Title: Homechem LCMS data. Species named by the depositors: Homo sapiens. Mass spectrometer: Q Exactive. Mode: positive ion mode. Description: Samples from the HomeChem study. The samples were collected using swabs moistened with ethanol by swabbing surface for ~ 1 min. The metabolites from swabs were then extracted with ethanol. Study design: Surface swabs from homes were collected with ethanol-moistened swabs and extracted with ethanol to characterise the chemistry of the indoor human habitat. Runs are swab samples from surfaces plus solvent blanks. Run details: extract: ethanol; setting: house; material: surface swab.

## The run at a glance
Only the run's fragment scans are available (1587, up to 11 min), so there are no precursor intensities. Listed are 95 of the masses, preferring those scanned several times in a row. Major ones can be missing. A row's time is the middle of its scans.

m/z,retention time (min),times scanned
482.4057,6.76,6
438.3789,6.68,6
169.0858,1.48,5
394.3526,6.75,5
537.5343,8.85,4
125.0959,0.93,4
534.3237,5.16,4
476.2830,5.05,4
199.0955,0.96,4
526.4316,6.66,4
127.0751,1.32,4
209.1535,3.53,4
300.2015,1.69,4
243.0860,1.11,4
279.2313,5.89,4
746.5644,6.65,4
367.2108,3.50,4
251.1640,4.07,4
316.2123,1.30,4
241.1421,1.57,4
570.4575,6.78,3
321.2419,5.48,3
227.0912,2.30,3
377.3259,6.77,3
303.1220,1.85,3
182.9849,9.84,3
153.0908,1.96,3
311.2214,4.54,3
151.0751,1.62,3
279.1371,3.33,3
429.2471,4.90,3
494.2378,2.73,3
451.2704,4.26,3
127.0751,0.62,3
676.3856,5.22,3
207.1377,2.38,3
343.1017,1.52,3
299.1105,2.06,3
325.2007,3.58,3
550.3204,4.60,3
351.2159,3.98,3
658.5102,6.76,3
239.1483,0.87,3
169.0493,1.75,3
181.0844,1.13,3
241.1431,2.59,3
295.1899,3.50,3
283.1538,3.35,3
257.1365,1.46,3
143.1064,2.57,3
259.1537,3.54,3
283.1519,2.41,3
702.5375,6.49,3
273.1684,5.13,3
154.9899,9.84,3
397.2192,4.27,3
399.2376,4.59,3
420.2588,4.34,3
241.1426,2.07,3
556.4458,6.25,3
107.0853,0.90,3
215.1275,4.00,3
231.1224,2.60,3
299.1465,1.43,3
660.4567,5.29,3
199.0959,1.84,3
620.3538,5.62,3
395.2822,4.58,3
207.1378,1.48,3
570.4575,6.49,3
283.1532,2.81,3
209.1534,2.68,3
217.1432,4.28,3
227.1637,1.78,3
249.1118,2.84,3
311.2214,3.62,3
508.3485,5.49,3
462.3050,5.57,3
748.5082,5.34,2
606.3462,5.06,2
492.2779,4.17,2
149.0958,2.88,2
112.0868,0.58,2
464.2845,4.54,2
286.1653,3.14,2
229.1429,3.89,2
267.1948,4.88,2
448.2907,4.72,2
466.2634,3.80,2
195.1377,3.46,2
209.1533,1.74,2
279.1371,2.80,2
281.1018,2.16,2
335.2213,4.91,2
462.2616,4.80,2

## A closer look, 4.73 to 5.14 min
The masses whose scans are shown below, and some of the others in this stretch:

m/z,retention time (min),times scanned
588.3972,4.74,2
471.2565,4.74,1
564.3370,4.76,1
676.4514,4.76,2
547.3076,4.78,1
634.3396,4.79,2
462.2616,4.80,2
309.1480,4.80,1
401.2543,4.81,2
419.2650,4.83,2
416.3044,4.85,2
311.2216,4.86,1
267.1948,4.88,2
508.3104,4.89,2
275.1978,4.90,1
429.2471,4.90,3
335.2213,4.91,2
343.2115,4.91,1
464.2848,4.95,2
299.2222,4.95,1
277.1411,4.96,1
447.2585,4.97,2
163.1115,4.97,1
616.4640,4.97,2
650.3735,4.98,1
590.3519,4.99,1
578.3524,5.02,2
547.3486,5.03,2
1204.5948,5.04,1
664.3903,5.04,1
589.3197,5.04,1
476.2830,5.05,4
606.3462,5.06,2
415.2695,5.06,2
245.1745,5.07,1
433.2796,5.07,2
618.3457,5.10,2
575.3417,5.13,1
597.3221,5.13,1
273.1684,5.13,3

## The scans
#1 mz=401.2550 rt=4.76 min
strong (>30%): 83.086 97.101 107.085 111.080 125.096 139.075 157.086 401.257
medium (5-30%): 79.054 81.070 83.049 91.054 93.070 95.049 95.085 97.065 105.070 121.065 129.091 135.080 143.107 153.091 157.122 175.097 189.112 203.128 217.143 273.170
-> Small ions: 157.122 C9H17O2+, 157.086 C8H13O3+, 153.091 C9H13O2+, 143.107 C8H15O2+, 129.091 C7H13O2+, 121.065 C8H9O+, 111.080 C7H11O+, 107.085 C8H11+, 105.070 C8H9+, 97.101 C7H13+, 97.065 C6H9O+, 95.085 C7H11+, 95.049 C6H7O+, 93.070 C7H9+, 91.054 C7H7+, 83.086 C6H11+, 83.049 C5H7O+, 81.070 C6H9+, 79.054 C6H7+. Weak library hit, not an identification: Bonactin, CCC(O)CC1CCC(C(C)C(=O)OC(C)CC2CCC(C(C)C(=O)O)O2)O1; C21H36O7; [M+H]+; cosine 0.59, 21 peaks.

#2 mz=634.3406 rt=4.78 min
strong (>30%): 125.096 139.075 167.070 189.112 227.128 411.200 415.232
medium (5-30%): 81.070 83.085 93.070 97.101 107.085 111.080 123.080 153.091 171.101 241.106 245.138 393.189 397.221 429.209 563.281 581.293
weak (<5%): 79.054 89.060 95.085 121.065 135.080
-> Best ion formula, uncertain: C30H52NO13+. Estimated probability 0.69.
Peaks:
- 79.054: C6H7+
- 81.070: C6H9+
- 83.085: C6H11+
- 89.060: C4H9O2+
- 93.070: C7H9+
- 95.085: C7H11+
- 97.101: C7H13+
- 107.085: C8H11+
- 111.080: C7H11O+
- 121.065: C8H9O+
- 123.080: C8H11O+
- 139.075: C8H11O2+
- 153.091: C9H13O2+
- 167.070: C9H11O3+
- 171.101: C9H15O3+
- 189.112: C9H17O4+
- 227.128: C12H19O4+
- 241.106: C12H17O5+
- 245.138: C12H21O5+
- 397.221: C21H33O7+
- 411.200: C21H31O8+
- 415.232: C21H35O8+
- 581.293: C30H45O11+

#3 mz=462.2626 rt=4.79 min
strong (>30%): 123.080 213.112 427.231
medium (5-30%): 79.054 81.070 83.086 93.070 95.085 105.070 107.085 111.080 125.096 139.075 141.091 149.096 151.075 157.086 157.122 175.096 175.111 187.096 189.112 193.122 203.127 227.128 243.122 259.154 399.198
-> Small ions: 157.122 C9H17O2+, 157.086 C8H13O3+, 149.096 C10H13O+, 141.091 C8H13O2+, 123.080 C8H11O+, 111.080 C7H11O+, 107.085 C8H11+, 105.070 C8H9+, 95.085 C7H11+, 93.070 C7H9+, 83.086 C6H11+, 81.070 C6H9+, 79.054 C6H7+.

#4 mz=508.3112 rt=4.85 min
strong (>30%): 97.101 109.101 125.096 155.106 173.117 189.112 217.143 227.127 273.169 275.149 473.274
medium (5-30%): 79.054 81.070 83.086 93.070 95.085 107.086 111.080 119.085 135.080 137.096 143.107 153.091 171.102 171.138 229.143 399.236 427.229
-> Likely formula C24H42O10 ([M+NH4]+, ion C24H46NO10+). Estimated probability 0.86.
Peaks:
- 79.054: C6H7+
- 81.070: C6H9+
- 83.086: C6H11+
- 93.070: C7H9+
- 95.085: C7H11+
- 97.101: C7H13+
- 107.086: C8H11+
- 109.101: C8H13+
- 111.080: C7H11O+
- 119.085: C9H11+
- 137.096: C9H13O+
- 143.107: C8H15O2+
- 153.091: C9H13O2+
- 155.106: C9H15O2+
- 171.102: C9H15O3+
- 171.138: C10H19O2+
- 173.117: C9H17O3+
- 189.112: C9H17O4+
- 217.143: C11H21O4+
- 227.127: C12H19O4+
- 229.143: C12H21O4+
- 273.169: C14H25O5+
- 275.149: C13H23O6+
- 399.236: C21H35O7+
- 473.274: C24H41O9+

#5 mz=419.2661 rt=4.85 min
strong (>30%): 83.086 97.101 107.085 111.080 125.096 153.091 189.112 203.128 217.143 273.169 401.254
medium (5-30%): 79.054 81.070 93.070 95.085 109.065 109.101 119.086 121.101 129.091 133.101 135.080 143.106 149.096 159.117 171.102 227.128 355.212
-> Neutral losses: H2O to 401.254. Small ions: 171.102 C9H15O3+, 159.117 C12H15+, 149.096 C10H13O+, 143.106 C8H15O2+, 133.101 C10H13+, 129.091 C7H13O2+, 121.101 C9H13+, 119.086 C9H11+, 111.080 C7H11O+, 109.101 C8H13+, 109.065 C7H9O+, 107.085 C8H11+, 97.101 C7H13+, 95.085 C7H11+, 93.070 C7H9+, 83.086 C6H11+, 81.070 C6H9+, 79.054 C6H7+. Candidate ion formulas, none certain: C25H36N2NaO2+ 0.21.

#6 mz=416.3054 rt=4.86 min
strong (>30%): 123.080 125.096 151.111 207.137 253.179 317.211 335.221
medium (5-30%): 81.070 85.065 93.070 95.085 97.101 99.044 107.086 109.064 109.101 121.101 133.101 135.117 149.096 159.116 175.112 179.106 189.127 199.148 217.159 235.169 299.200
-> Small ions: 159.116 C12H15+, 151.111 C10H15O+, 149.096 C10H13O+, 135.117 C10H15+, 133.101 C10H13+, 123.080 C8H11O+, 121.101 C9H13+, 109.101 C8H13+, 109.064 C7H9O+, 107.086 C8H11+, 97.101 C7H13+, 95.085 C7H11+, 93.070 C7H9+, 85.065 C5H9O+, 81.070 C6H9+.

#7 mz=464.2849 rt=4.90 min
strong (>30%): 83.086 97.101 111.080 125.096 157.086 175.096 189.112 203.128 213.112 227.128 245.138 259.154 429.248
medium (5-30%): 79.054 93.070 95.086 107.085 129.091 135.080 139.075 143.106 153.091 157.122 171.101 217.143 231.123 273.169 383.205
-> Best ion formula, uncertain: C22H42NO9+.
Peaks:
- 79.054: C6H7+
- 83.086: C6H11+
- 93.070: C7H9+
- 95.086: C7H11+
- 97.101: C7H13+
- 107.085: C8H11+
- 111.080: C7H11O+
- 129.091: C7H13O2+
- 139.075: C8H11O2+
- 143.106: C8H15O2+
- 153.091: C9H13O2+
- 157.086: C8H13O3+
- 157.122: C9H17O2+
- 171.101: C9H15O3+
- 175.096: C8H15O4+
- 189.112: C9H17O4+
- 203.128: C10H19O4+
- 213.112: C11H17O4+
- 217.143: C11H21O4+
- 227.128: C12H19O4+
- 231.123: C11H19O5+
- 245.138: C12H21O5+
- 259.154: C13H23O5+
- 273.169: C14H25O5+
- 383.205: C20H31O7+
- 429.248: C22H37O8+

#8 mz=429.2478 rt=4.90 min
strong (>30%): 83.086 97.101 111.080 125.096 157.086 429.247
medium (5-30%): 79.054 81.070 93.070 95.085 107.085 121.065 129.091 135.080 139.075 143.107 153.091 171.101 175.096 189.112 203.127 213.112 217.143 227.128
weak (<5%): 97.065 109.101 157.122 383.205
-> Best ion formula, uncertain: C22H37O8+. Estimated probability 0.80.
Peaks:
- 79.054: C6H7+
- 81.070: C6H9+
- 83.086: C6H11+
- 93.070: C7H9+
- 95.085: C7H11+
- 97.065: C6H9O+
- 97.101: C7H13+
- 107.085: C8H11+
- 109.101: C8H13+
- 111.080: C7H11O+
- 121.065: C8H9O+
- 129.091: C7H13O2+
- 139.075: C8H11O2+
- 143.107: C8H15O2+
- 153.091: C9H13O2+
- 157.086: C8H13O3+
- 157.122: C9H17O2+
- 171.101: C9H15O3+
- 175.096: C8H15O4+
- 189.112: C9H17O4+
- 203.127: C10H19O4+
- 213.112: C11H17O4+
- 217.143: C11H21O4+
- 227.128: C12H19O4+
- 383.205: C20H31O7+
- 429.247: C22H37O8+ precursor

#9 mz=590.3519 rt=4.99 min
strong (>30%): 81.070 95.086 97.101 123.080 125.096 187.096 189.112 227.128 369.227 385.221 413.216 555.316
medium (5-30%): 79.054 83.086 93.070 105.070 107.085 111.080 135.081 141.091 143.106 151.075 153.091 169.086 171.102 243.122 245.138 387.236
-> Best ion formula, uncertain: C29H52NO11+. Estimated probability 0.67.
Peaks:
- 79.054: C6H7+
- 81.070: C6H9+
- 83.086: C6H11+
- 93.070: C7H9+
- 95.086: C7H11+
- 97.101: C7H13+
- 105.070: C8H9+
- 107.085: C8H11+
- 111.080: C7H11O+
- 123.080: C8H11O+
- 141.091: C8H13O2+
- 143.106: C8H15O2+
- 151.075: C9H11O2+
- 153.091: C9H13O2+
- 169.086: C9H13O3+
- 171.102: C9H15O3+
- 187.096: C9H15O4+
- 189.112: C9H17O4+
- 227.128: C12H19O4+
- 243.122: C12H19O5+
- 245.138: C12H21O5+
- 369.227: C20H33O6+
- 385.221: C20H33O7+
- 387.236: C20H35O7+
- 413.216: C21H33O8+
- 555.316: C29H47O10+

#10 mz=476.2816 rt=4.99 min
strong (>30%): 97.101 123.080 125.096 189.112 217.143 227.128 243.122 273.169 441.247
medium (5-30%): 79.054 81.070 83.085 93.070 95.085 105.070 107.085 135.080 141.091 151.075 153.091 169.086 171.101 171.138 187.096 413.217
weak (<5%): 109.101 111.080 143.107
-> Small ions: 171.138 C10H19O2+, 171.101 C9H15O3+, 141.091 C8H13O2+, 123.080 C8H11O+, 107.085 C8H11+, 105.070 C8H9+, 97.101 C7H13+, 95.085 C7H11+, 93.070 C7H9+, 83.085 C6H11+, 81.070 C6H9+, 79.054 C6H7+.

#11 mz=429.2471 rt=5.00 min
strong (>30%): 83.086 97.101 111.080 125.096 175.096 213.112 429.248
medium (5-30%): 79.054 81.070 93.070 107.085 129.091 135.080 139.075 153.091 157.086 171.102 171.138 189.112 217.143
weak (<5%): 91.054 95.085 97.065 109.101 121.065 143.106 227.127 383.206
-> Best ion formula, uncertain: C22H37O8+. Estimated probability 0.80.
Peaks:
- 79.054: C6H7+
- 81.070: C6H9+
- 83.086: C6H11+
- 93.070: C7H9+
- 97.101: C7H13+
- 107.085: C8H11+
- 109.101: C8H13+
- 111.080: C7H11O+
- 129.091: C7H13O2+
- 139.075: C8H11O2+
- 153.091: C9H13O2+
- 157.086: C8H13O3+
- 171.102: C9H15O3+
- 171.138: C10H19O2+
- 175.096: C8H15O4+
- 189.112: C9H17O4+
- 213.112: C11H17O4+
- 217.143: C11H21O4+
- 429.248: C22H37O8+ precursor

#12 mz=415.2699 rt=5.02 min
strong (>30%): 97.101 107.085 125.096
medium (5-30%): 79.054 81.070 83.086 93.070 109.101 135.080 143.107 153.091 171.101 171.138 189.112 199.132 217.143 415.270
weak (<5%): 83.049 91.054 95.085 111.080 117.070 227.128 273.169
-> Best ion formula, uncertain: C22H39O7+. This ion alone may not settle the call. Estimated probability 0.67.
Peaks:
- 79.054: C6H7+
- 81.070: C6H9+
- 83.049: C5H7O+
- 83.086: C6H11+
- 93.070: C7H9+
- 97.101: C7H13+
- 107.085: C8H11+
- 109.101: C8H13+
- 143.107: C8H15O2+
- 153.091: C9H13O2+
- 171.101: C9H15O3+
- 171.138: C10H19O2+
- 189.112: C9H17O4+
- 199.132: C11H19O3+
- 217.143: C11H21O4+
- 415.270: C22H39O7+ precursor

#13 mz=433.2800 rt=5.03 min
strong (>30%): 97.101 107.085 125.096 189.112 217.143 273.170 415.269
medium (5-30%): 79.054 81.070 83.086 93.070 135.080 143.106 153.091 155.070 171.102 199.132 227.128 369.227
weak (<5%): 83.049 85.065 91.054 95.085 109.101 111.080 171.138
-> Best ion formula, uncertain: C22H41O8+. Estimated probability 0.88.
Peaks:
- 79.054: C6H7+
- 81.070: C6H9+
- 83.086: C6H11+
- 93.070: C7H9+
- 97.101: C7H13+
- 107.085: C8H11+
- 109.101: C8H13+
- 143.106: C8H15O2+
- 153.091: C9H13O2+
- 155.070: C8H11O3+
- 171.102: C9H15O3+
- 171.138: C10H19O2+
- 189.112: C9H17O4+
- 199.132: C11H19O3+
- 217.143: C11H21O4+
- 227.128: C12H19O4+
- 273.170: C14H25O5+
- 369.227: C20H33O6+
- 415.269: C22H39O7+

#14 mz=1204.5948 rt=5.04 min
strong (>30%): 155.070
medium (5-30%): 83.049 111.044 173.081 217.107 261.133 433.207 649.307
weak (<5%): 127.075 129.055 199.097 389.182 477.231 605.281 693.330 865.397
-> Likely formula C54H90O28 ([M+NH4]+, ion C54H94NO28+). Estimated probability 0.76.
Peaks:
- 83.049: C5H7O+
- 111.044: C6H7O2+
- 155.070: C8H11O3+
- 173.081: C8H13O4+
- 217.107: C10H17O5+
- 261.133: C12H21O6+
- 433.207: C20H33O10+
- 477.231: C22H37O11+

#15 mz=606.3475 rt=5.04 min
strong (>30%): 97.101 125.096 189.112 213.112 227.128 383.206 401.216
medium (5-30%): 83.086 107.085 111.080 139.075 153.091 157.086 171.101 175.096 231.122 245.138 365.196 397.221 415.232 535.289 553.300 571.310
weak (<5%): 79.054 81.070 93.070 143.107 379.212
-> Best ion formula, uncertain: C29H52NO12+.
Peaks:
- 79.054: C6H7+
- 81.070: C6H9+
- 83.086: C6H11+
- 93.070: C7H9+
- 97.101: C7H13+
- 107.085: C8H11+
- 111.080: C7H11O+
- 139.075: C8H11O2+
- 143.107: C8H15O2+
- 153.091: C9H13O2+
- 157.086: C8H13O3+
- 171.101: C9H15O3+
- 175.096: C8H15O4+
- 189.112: C9H17O4+
- 213.112: C11H17O4+
- 227.128: C12H19O4+
- 231.122: C11H19O5+
- 245.138: C12H21O5+
- 383.206: C20H31O7+
- 397.221: C21H33O7+
- 401.216: C20H33O8+
- 415.232: C21H35O8+
- 535.289: C29H43O9+
- 553.300: C29H45O10+
- 571.310: C29H47O11+

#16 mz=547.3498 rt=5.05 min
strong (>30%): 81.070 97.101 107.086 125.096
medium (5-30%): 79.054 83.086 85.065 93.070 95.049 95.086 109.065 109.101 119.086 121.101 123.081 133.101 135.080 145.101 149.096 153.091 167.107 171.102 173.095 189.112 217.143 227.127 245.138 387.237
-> Best ion formula, uncertain: C28H51O10+. This ion alone may not settle the call. Estimated probability 0.60.
Peaks:
- 79.054: C6H7+
- 81.070: C6H9+
- 83.086: C6H11+
- 85.065: C5H9O+
- 93.070: C7H9+
- 95.049: C6H7O+
- 95.086: C7H11+
- 97.101: C7H13+
- 107.086: C8H11+
- 109.065: C7H9O+
- 109.101: C8H13+
- 119.086: C9H11+
- 121.101: C9H13+
- 123.081: C8H11O+
- 133.101: C10H13+
- 145.101: C11H13+
- 149.096: C10H13O+
- 153.091: C9H13O2+
- 167.107: C10H15O2+
- 171.102: C9H15O3+
- 189.112: C9H17O4+
- 217.143: C11H21O4+
- 227.127: C12H19O4+
- 245.138: C12H21O5+
- 387.237: C20H35O7+

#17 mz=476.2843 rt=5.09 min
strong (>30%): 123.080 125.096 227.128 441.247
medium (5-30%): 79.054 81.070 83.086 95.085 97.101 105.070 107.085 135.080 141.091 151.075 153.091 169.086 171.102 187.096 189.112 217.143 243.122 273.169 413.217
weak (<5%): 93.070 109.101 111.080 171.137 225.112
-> Neutral losses: H2O + NH3 to 441.247. Candidate ion formulas, none certain: C23H42NO9+ 0.75. If right, neutral C23H38O9, [M+NH4]+. Under C23H42NO9+: assigned product ions: 441.247 C23H37O8+, 413.217 C21H33O8+, 273.169 C14H25O5+, 243.122 C12H19O5+, 227.128 C12H19O4+, 217.143 C11H21O4+, 189.112 C9H17O4+, 187.096 C9H15O4+, 171.102 C9H15O3+, 169.086 C9H13O3+, 153.091 C9H13O2+, 151.075 C9H11O2+, 141.091 C8H13O2+, 123.080 C8H11O+, 107.085 C8H11+, 105.070 C8H9+, 97.101 C7H13+, 95.085 C7H11+, 93.070 C7H9+, 83.086 C6H11+, 81.070 C6H9+, 79.054 C6H7+.

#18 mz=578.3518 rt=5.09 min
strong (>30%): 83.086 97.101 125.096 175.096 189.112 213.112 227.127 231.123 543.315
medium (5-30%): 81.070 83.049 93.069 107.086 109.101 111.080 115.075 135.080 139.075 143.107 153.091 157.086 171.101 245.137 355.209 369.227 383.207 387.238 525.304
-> Best ion formula, uncertain: C28H52NO11+.
Peaks:
- 81.070: C6H9+
- 83.049: C5H7O+
- 83.086: C6H11+
- 93.069: C7H9+
- 97.101: C7H13+
- 107.086: C8H11+
- 109.101: C8H13+
- 111.080: C7H11O+
- 115.075: C6H11O2+
- 139.075: C8H11O2+
- 143.107: C8H15O2+
- 153.091: C9H13O2+
- 157.086: C8H13O3+
- 171.101: C9H15O3+
- 175.096: C8H15O4+
- 189.112: C9H17O4+
- 213.112: C11H17O4+
- 227.127: C12H19O4+
- 231.123: C11H19O5+
- 245.137: C12H21O5+
- 369.227: C20H33O6+
- 387.238: C20H35O7+
- 525.304: C28H45O9+
- 543.315: C28H47O10+

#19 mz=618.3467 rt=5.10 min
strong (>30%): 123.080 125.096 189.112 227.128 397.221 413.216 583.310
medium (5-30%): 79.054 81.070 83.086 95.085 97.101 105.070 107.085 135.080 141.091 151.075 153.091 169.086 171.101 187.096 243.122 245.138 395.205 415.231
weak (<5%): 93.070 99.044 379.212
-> Neutral losses: H2O + NH3 to 583.310. Candidate ion formulas, none certain: C30H52NO12+ 0.52. Under C30H52NO12+: fragment formulas: 583.310 C30H47O11+, 415.231 C21H35O8+, 413.216 C21H33O8+, 397.221 C21H33O7+, 395.205 C21H31O7+, 245.138 C12H21O5+, 243.122 C12H19O5+, 227.128 C12H19O4+, 189.112 C9H17O4+, 187.096 C9H15O4+, 171.101 C9H15O3+, 169.086 C9H13O3+, 153.091 C9H13O2+, 151.075 C9H11O2+, 141.091 C8H13O2+, 123.080 C8H11O+, 107.085 C8H11+, 105.070 C8H9+, 97.101 C7H13+, 95.085 C7H11+, 93.070 C7H9+, 83.086 C6H11+, 81.070 C6H9+, 79.054 C6H7+.

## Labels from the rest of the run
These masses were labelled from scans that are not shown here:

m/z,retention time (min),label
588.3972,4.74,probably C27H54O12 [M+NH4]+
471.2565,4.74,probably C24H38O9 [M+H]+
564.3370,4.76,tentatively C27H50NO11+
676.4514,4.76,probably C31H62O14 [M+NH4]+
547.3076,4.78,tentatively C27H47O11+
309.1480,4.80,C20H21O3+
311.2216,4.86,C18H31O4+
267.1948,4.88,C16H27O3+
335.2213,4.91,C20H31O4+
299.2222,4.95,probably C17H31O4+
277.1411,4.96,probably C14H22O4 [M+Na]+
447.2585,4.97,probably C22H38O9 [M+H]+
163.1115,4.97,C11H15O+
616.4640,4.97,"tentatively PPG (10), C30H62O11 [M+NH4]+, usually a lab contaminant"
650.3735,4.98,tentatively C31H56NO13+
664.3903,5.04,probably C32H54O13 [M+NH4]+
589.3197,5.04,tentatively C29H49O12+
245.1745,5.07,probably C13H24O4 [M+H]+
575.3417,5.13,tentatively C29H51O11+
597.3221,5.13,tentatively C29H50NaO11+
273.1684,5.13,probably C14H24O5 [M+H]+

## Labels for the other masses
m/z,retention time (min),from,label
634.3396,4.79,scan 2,tentatively C30H52NO13+
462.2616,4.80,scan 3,unlabelled
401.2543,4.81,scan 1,unlabelled
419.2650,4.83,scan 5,unlabelled
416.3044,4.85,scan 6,unlabelled
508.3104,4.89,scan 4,probably C24H42O10 [M+NH4]+
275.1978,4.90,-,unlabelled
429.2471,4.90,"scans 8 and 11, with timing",probably [M+H-H2O]+ of the molecule that gives 447.2585 (C22H38O9)
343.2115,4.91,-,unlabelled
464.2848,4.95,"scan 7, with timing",probably [M+NH4]+ of the molecule that gives 447.2585 (C22H38O9)
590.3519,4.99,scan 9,tentatively C29H52NO11+
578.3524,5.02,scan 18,tentatively C28H52NO11+
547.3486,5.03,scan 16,tentatively C28H51O10+
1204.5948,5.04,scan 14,probably C54H90O28 [M+NH4]+
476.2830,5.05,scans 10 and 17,unlabelled
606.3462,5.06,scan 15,tentatively C29H52NO12+
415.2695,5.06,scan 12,tentatively C22H39O7+
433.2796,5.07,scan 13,tentatively C22H41O8+
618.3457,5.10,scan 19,unlabelled

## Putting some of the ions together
- At 4.97 min, 3 masses probably come from one molecule, C22H38O9: 447.2585 [M+H]+, 464.2848 [M+NH4]+ and 429.2471 [M+H-H2O]+.